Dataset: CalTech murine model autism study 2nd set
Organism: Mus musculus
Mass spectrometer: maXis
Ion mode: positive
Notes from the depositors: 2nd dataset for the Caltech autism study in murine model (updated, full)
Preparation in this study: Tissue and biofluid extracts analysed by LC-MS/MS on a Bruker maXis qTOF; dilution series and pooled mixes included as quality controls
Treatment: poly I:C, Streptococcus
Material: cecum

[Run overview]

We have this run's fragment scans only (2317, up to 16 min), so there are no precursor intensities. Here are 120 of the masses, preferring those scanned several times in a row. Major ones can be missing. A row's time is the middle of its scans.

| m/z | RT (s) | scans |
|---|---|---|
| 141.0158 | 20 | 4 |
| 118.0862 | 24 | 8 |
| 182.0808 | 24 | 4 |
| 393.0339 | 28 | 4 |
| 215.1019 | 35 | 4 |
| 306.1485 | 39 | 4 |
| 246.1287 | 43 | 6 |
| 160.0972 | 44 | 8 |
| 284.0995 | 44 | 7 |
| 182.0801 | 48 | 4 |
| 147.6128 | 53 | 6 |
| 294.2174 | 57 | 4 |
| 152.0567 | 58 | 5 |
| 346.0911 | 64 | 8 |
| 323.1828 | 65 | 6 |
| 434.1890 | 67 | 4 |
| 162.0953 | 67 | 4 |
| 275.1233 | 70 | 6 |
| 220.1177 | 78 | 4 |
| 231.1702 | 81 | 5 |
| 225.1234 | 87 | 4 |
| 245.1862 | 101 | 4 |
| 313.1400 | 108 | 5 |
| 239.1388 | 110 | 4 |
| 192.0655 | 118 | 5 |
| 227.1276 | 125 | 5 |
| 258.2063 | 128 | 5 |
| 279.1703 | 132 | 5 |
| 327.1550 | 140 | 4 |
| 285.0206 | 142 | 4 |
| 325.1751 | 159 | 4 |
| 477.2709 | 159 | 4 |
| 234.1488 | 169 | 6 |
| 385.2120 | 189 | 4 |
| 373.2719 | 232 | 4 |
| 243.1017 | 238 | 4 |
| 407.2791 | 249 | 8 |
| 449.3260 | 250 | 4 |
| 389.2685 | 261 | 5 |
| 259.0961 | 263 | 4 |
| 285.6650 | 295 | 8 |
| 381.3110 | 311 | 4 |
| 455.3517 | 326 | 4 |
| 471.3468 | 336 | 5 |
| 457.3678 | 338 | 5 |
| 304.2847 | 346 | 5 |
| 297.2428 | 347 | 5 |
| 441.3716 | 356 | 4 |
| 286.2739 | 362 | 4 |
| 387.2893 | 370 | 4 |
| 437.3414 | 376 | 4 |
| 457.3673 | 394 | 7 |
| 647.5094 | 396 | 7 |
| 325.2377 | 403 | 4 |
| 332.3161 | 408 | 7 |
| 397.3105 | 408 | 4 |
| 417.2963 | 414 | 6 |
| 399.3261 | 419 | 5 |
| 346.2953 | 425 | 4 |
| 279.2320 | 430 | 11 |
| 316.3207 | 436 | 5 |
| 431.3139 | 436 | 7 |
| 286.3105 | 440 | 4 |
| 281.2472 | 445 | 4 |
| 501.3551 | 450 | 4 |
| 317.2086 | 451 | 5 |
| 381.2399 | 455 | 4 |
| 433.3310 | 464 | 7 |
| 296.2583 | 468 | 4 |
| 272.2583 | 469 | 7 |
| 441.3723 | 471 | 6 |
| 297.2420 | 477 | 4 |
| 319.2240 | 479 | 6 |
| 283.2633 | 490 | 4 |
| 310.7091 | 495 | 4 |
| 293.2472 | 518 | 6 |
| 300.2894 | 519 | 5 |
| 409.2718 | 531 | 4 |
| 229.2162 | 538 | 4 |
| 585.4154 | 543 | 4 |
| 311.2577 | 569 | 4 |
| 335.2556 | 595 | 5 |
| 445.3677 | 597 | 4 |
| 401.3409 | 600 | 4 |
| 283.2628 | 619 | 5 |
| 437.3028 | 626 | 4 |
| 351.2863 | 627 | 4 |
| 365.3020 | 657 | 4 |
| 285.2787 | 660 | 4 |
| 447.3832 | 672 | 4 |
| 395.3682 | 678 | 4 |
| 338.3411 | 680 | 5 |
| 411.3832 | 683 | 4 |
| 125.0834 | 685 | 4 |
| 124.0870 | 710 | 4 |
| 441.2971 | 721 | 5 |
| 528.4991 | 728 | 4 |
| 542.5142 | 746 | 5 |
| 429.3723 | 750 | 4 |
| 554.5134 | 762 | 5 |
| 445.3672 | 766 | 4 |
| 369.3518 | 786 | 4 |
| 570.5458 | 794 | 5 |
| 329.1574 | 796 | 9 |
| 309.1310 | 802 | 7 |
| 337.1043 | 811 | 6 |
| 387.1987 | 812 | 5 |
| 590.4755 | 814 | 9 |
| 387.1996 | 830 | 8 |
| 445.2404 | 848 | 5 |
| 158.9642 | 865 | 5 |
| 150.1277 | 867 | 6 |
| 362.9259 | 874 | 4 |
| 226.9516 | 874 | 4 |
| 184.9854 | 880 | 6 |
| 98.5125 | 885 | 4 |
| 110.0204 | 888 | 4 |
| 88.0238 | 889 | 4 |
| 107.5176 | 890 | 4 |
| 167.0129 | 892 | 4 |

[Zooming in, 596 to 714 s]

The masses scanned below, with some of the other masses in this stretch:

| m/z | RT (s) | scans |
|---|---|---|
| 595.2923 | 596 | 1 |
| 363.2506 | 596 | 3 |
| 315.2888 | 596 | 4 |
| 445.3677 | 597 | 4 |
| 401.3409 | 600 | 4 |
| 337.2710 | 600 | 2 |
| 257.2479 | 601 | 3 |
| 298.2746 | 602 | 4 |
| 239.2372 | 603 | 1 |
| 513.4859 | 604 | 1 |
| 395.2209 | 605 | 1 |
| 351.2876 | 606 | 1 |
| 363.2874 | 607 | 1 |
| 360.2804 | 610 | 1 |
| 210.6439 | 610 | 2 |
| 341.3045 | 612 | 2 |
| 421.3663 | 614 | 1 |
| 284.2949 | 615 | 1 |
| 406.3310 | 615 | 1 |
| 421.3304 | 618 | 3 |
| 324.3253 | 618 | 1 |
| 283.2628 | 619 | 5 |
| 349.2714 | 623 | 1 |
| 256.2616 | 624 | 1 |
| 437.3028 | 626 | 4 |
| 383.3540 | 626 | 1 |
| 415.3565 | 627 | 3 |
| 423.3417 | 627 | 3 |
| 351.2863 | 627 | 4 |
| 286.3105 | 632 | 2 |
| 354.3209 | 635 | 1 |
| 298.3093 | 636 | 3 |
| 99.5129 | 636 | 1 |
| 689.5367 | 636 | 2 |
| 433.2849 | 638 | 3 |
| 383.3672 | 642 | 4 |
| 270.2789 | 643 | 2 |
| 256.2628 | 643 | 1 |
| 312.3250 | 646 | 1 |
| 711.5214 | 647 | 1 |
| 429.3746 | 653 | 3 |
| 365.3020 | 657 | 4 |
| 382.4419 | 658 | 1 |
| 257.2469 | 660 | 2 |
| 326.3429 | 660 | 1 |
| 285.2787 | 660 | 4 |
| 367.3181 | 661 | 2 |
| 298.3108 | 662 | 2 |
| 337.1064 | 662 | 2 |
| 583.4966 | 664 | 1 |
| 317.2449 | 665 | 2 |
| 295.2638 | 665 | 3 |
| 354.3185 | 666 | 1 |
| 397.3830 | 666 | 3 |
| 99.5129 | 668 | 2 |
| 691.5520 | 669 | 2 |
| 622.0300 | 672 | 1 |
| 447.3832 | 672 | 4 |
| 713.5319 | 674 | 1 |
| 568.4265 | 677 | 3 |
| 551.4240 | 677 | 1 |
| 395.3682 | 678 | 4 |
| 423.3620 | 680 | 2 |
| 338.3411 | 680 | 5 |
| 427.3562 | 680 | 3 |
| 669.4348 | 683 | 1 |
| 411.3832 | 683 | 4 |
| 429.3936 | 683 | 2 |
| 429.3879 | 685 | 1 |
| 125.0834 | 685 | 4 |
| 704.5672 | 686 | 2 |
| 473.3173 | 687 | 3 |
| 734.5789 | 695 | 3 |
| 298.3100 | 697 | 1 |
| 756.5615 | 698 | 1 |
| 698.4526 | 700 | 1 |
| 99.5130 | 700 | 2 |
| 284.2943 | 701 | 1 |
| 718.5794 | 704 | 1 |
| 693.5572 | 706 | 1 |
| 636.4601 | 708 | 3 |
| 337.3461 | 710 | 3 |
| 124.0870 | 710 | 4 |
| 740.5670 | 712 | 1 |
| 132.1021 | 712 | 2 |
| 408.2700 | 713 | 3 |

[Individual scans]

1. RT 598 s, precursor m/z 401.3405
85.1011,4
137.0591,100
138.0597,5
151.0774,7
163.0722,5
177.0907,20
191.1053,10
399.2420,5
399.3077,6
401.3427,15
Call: Ion C27H45O2+, likely [M+H]+ of C27H44O2; structure open. Estimated probability 0.82.
Fragment ions: 137.0591: C8H9O2+ | 177.0907: C11H13O2+ | 191.1053: C12H15O2+ | 401.3427: C27H45O2+ precursor

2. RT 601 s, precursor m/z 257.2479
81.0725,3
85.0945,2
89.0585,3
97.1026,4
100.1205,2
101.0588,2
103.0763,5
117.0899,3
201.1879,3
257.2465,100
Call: Ion formula C16H33O2+; adduct and structure open.

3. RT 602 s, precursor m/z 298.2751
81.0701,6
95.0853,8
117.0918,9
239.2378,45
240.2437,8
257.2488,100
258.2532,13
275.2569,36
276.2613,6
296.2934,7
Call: Ion formula C18H36NO2+; adduct and structure open. Estimated probability 0.95.
Fragment ions: 81.0701: C6H9+ | 95.0853: C7H11+ | 117.0918: C6H13O2+ | 239.2378: C16H31O+ loss of C2H5NO | 257.2488: C16H33O2+ loss of C2H3N

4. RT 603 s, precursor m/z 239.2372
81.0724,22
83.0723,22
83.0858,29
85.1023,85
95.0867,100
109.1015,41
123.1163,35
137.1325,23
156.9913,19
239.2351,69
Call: Tentatively Palmitic acid, CCCCCCCCCCCCCCCC(=O)O or a related isomer (C16H32O2, [M+H-H2O]+). Estimated probability 0.56.
Fragment ions: 83.0858: C6H11+ | 85.1023: C6H13+ | 95.0867: C7H11+ | 109.1015: C8H13+ | 123.1163: C9H15+ | 137.1325: C10H17+ | 239.2351: C16H31O+ precursor

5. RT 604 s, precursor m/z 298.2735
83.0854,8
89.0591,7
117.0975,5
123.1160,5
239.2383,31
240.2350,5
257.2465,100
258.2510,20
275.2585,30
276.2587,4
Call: Ion formula C18H36NO2+; adduct and structure open. Estimated probability 0.95.
Fragment ions: 83.0854: C6H11+ | 123.1160: C9H15+ | 239.2383: C16H31O+ loss of C2H5NO | 257.2465: C16H33O2+ loss of C2H3N

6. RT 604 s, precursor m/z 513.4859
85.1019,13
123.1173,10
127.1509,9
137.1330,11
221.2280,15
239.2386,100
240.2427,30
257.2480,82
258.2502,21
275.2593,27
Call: Appears at about the same time as scan 4, and together they fit one molecule, C16H32O2, as [M+H-H2O]+ there and [2M+H]+ here. That would make the ion C32H65O4+.
Fragment ions: 85.1019: C6H13+ | 123.1173: C9H15+ | 137.1330: C10H17+ | 221.2280: C16H29+ | 239.2386: C16H31O+ | 257.2480: C16H33O2+ | 275.2593: C16H35O3+

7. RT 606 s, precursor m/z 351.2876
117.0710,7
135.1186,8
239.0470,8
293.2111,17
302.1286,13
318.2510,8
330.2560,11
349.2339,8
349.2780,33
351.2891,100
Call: Ion formula C20H40NaO3+; adduct and structure open. Another ion of the same compound would help confirm this.

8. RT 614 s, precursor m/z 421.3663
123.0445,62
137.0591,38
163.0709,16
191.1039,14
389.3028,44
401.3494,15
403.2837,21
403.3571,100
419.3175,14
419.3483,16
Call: Best ion formula, uncertain: C27H49O3+. Estimated probability 0.87.
Candidates for C27H48O3 [M+H]+, with the chance of each: Cholestane-3,5,6-triol, CC(C)CCCC(C)C1CCC2C3CC(O)C4(O)CC(O)CCC4(C)C3CCC12C, p=0.24 | none of these, p=0.76
Fragment ions: 123.0445: C7H7O2+ | 137.0591: C8H9O2+ | 403.3571: C27H47O2+ loss of H2O

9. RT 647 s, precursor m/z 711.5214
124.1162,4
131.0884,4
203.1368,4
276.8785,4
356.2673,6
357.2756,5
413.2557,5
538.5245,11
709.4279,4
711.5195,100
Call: Best ion formula, uncertain: C42H72NaO7+. Another ion of the same compound would help confirm this.

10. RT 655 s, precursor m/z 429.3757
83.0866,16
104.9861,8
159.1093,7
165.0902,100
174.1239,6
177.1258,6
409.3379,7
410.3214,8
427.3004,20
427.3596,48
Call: Ion formula C29H49O2+; adduct and structure open. This scan alone may not settle the call. Estimated probability 0.97.
Fragment ions: 83.0866: C6H11+ | 165.0902: C10H13O2+

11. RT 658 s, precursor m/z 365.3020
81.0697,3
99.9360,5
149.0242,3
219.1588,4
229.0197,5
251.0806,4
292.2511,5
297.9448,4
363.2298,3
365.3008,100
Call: Ion formula C21H42NaO3+; adduct and structure open. Another ion of the same compound would help confirm this.

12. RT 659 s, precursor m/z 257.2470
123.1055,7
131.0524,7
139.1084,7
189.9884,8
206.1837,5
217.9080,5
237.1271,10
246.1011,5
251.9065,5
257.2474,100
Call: Best ion formula, uncertain: C16H33O2+. This scan alone may not settle the call.

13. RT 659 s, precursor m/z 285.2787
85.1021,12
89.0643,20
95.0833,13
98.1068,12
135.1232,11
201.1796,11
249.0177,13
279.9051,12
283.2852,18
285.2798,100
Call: Best ion formula, uncertain: C18H37O2+. This scan alone may not settle the call.

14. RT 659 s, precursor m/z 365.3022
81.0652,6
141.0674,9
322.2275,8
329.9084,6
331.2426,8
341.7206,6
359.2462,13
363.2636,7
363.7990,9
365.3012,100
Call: Best ion formula, uncertain: C21H42NaO3+. Another ion of the same compound would help confirm this.

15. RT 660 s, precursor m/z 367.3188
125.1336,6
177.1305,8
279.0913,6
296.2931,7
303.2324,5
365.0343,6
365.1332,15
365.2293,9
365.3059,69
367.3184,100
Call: Best ion formula, uncertain: C21H44NaO3+. This scan alone may not settle the call.

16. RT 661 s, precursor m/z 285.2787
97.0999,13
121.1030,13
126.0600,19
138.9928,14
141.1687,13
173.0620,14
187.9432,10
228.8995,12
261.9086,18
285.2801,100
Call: Best ion formula, uncertain: C18H37O2+.

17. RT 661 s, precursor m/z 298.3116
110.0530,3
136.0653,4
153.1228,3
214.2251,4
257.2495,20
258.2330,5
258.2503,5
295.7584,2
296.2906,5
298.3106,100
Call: Best ion formula, uncertain: C19H40NO+.

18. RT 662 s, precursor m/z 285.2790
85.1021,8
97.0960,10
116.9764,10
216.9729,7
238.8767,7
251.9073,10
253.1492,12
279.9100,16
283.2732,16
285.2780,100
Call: Best ion formula, uncertain: C18H37O2+.

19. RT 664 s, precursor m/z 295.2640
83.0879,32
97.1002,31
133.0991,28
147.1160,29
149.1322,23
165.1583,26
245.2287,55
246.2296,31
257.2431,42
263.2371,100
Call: Ion C19H35O2+, likely [M+H]+ of C19H34O2; structure open.

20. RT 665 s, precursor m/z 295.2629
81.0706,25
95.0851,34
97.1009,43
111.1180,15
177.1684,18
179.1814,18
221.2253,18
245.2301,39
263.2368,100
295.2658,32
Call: Ion formula C19H35O2+; adduct and structure open. Estimated probability 0.99. Likely class: Fatty Acyls.
Fragment ions: 81.0706: C6H9+ | 95.0851: C7H11+ | 97.1009: C7H13+ | 111.1180: C8H15+ | 221.2253: C16H29+ loss of C3H6O2 | 263.2368: C18H31O+ loss of CH4O | 295.2658: C19H35O2+ precursor

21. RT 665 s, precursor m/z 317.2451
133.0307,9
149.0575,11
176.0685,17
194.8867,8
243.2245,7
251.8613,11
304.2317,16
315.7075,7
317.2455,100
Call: Appears at about the same time as scan 19, and together they fit one molecule, C19H34O2, as [M+H]+ there and [M+Na]+ here. That would make the ion C19H34NaO2+.

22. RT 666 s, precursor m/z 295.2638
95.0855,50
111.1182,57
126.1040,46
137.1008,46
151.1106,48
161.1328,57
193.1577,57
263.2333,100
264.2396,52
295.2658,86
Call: Ion formula C19H35O2+; adduct and structure open. Much of the strong signal is not assigned to this ion.

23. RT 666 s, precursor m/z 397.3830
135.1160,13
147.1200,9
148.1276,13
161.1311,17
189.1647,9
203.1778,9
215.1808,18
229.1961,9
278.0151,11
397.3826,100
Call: Ion formula C29H49+; adduct and structure open.

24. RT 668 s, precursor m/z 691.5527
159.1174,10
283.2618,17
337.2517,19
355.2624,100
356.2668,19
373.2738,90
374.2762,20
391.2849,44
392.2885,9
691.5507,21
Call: Best ion formula, uncertain: C42H75O7+. This scan alone may not settle the call. Estimated probability 0.81.
Fragment ions: 159.1174: C12H15+ | 283.2618: C18H35O2+ | 337.2517: C24H33O+ | 355.2624: C24H35O2+ | 373.2738: C24H37O3+ | 391.2849: C24H39O4+ | 691.5507: C42H75O7+ precursor

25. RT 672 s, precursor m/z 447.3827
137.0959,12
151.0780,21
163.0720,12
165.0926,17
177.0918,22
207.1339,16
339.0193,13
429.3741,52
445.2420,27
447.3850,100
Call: Ion C29H51O3+, likely [M+H]+ of C29H50O3; structure open.

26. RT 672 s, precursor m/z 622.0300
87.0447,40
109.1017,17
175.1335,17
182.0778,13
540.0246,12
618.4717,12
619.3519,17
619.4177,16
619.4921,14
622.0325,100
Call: Small ions: 109.1017 C8H13+, 87.0447 C4H7O2+. Formula: undetermined. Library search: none.

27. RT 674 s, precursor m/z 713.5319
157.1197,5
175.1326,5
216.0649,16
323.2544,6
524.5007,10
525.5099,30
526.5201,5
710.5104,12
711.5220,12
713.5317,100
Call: Best ion formula, uncertain: C42H74NaO7+. Another ion of the same compound would help confirm this.

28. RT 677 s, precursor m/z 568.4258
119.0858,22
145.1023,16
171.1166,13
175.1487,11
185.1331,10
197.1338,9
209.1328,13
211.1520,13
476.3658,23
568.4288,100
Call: Small ions: 171.1166 C13H15+, 145.1023 C11H13+, 119.0858 C9H11+. Formula: undetermined. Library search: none.

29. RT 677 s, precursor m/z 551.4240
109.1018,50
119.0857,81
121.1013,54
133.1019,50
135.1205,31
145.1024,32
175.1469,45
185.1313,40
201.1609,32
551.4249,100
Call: Best ion formula, uncertain: C40H55O+. Estimated probability 0.69. Likely class: Prenol lipids.
Fragment ions: 109.1018: C8H13+ | 119.0857: C9H11+ | 121.1013: C9H13+ | 133.1019: C10H13+ | 145.1024: C11H13+ | 175.1469: C13H19+ | 185.1313: C14H17+ | 551.4249: C40H55O+ precursor

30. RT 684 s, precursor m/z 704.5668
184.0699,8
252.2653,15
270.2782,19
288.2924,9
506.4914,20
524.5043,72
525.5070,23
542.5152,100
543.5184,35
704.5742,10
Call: Ion C39H78NO9+, likely [M+H]+ of C39H77NO9; structure open. Estimated probability 0.92. Likely class: Sphingolipids.
Fragment ions: 270.2782: C17H36NO+ | 506.4914: C33H64NO2+ | 524.5043: C33H66NO3+ | 542.5152: C33H68NO4+ | 704.5742: C39H78NO9+ precursor

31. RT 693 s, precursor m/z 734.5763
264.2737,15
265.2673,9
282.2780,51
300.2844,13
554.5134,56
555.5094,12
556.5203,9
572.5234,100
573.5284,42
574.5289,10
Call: Ion C40H80NO10+, likely [M+H]+ of C40H79NO10; structure open. Estimated probability 0.96. Likely class: Sphingolipids.
Fragment ions: 282.2780: C18H36NO+ | 554.5134: C34H68NO4+ | 555.5094: C38H67O2+ | 572.5234: C34H70NO5+

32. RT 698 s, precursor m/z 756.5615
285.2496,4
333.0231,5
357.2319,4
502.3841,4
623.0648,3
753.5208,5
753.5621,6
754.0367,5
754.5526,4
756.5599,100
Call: Appears at about the same time as scan 31, and the two masses fit one molecule, C40H79NO10, as [M+H]+ there and [M+Na]+ here. So this ion is probably C40H79NNaO10+.

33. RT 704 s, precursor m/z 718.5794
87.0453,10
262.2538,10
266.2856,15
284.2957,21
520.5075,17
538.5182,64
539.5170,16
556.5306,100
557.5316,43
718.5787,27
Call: Lipid HexCer 34:0;O3 (C40H79NO9, [M+H]+); chains and positions are not fixed. Estimated probability 0.93.
Fragment ions: 262.2538: C18H32N+ | 266.2856: C18H36N+ | 284.2957: C18H38NO+ | 520.5075: C34H66NO2+ | 538.5182: C34H68NO3+ | 539.5170: C38H67O+ | 556.5306: C34H70NO4+ | 718.5787: C40H80NO9+ precursor

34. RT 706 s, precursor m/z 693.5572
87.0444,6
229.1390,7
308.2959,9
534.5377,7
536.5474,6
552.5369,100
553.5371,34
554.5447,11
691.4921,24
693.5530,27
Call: Likely the lipid PE-Cer 35:0;O3 (C37H77N2O7P, [M+H]+). This scan alone may not settle the call. Estimated probability 0.79.
Fragment ions: 87.0444: C4H7O2+ | 308.2959: C20H38NO+ | 552.5369: C35H70NO3+ | 693.5530: C37H78N2O7P+ precursor

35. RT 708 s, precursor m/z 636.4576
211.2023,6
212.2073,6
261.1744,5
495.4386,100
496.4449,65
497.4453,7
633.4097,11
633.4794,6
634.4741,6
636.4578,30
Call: PE 28:0, C33H66NO8P, [M+H]+; phosphatidylethanolamine by its class-specific fragments.
Fragment ions: 495.4386: C31H59O4+ | 636.4578: C33H67NO8P+ precursor

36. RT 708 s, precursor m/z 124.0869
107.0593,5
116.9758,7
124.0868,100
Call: Best ion formula, uncertain: C6H10N3+. This scan alone may not settle the call.

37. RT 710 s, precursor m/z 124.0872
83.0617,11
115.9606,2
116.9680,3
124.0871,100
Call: Best ion formula, uncertain: C6H10N3+. This scan alone may not settle the call.

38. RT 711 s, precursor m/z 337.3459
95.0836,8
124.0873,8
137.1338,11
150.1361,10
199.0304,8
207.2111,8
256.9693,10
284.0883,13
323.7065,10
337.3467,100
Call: Best ion formula, uncertain: C23H45O+. Another ion of the same compound would help confirm this.

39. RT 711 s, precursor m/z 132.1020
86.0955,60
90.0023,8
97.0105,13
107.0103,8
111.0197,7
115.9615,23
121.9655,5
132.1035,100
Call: Precursor loses CH2O2 to 86.0955. Small ions: 86.0955 C5H12N+. Formula: undetermined. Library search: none.

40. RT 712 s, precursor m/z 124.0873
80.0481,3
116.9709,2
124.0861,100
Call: Best ion formula, uncertain: C6H10N3+. This scan alone may not settle the call.

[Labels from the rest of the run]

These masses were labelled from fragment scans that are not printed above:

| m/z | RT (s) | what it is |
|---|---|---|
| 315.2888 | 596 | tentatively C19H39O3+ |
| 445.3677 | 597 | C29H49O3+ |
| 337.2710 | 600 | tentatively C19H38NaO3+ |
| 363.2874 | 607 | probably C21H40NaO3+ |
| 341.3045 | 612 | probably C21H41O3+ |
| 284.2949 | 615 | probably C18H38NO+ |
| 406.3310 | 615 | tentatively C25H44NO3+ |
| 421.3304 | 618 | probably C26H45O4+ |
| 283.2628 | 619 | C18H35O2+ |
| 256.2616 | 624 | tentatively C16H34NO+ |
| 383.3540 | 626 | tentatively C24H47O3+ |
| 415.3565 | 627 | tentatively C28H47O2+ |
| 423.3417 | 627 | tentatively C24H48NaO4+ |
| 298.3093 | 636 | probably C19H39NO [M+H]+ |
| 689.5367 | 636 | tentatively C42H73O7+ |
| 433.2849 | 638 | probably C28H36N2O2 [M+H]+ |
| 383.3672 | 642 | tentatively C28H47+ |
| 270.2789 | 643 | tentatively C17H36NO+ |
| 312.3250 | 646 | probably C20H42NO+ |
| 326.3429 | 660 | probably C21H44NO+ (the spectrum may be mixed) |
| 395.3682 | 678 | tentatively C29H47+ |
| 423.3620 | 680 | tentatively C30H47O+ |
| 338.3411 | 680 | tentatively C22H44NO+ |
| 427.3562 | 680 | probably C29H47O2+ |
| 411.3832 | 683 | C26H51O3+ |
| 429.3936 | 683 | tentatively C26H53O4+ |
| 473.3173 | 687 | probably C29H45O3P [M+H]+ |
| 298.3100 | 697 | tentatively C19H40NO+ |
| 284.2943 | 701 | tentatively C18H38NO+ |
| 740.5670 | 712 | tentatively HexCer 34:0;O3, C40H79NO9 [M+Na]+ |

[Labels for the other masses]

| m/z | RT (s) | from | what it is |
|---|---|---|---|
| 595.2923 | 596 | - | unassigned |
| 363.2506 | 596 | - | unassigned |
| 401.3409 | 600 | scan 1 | probably C27H44O2 [M+H]+ |
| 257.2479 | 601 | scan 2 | probably C16H33O2+ |
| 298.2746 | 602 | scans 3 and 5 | C18H36NO2+ |
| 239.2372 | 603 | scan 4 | tentatively Palmitic acid or an isomer, C16H32O2 [M+H-H2O]+ |
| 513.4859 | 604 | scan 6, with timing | probably [2M+H]+ of the molecule that gives 239.2372 (tentatively Palmitic acid or an isomer) |
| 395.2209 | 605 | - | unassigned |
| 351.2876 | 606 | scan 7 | probably C20H40NaO3+ |
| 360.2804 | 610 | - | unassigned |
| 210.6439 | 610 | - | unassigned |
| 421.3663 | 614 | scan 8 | tentatively C27H49O3+ |
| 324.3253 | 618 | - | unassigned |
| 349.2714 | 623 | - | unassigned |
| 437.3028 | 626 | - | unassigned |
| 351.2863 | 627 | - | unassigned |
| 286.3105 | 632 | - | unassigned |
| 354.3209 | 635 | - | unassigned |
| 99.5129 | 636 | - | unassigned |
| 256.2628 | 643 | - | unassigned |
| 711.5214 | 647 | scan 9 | tentatively C42H72NaO7+ |
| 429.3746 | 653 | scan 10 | probably C29H49O2+ |
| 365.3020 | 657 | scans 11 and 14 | probably C21H42NaO3+ |
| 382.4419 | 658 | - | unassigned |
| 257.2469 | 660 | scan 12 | tentatively C16H33O2+ |
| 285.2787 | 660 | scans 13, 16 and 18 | tentatively C18H37O2+ |
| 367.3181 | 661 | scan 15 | tentatively C21H44NaO3+ |
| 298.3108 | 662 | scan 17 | tentatively C19H40NO+ |
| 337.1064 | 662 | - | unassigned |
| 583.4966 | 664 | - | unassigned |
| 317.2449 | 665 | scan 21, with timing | probably [M+Na]+ of the molecule that gives 295.2638 (C19H34O2) |
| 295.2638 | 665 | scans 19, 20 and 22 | probably C19H34O2 [M+H]+ |
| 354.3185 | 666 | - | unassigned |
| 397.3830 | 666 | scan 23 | probably C29H49+ |
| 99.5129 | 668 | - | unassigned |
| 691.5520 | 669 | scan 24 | tentatively C42H75O7+ |
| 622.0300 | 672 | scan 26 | unassigned |
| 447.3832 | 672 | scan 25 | probably C29H50O3 [M+H]+ |
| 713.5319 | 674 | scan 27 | tentatively C42H74NaO7+ |
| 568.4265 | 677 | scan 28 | unassigned |
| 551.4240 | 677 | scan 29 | tentatively C40H55O+ |
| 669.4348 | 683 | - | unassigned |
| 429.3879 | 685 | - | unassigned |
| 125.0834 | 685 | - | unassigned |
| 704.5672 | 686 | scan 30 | probably C39H77NO9 [M+H]+ |
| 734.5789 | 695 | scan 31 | probably C40H79NO10 [M+H]+ |
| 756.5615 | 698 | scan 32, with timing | probably [M+Na]+ of the molecule that gives 734.5789 (C40H79NO10) |
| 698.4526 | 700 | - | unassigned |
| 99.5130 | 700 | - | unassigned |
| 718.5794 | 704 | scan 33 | HexCer 34:0;O3, C40H79NO9 [M+H]+ |
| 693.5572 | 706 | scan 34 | likely PE-Cer 35:0;O3, C37H77N2O7P [M+H]+ |
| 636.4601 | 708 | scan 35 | PE 28:0, C33H66NO8P [M+H]+ |
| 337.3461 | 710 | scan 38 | tentatively C23H45O+ |
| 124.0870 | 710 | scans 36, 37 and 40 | tentatively C6H10N3+ |
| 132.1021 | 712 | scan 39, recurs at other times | unassigned (perhaps background, or a peak's tail) |
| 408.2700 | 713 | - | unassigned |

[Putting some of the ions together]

- At 603 s, 2 masses probably come from one molecule, tentatively Palmitic acid or an isomer (C16H32O2): 239.2372 [M+H-H2O]+ and 513.4859 [2M+H]+.
- At 665 s, 2 masses probably come from one molecule, C19H34O2: 295.2638 [M+H]+ and 317.2449 [M+Na]+.
- At 695 s, 2 masses probably come from one molecule, C40H79NO10: 734.5789 [M+H]+ and 756.5615 [M+Na]+.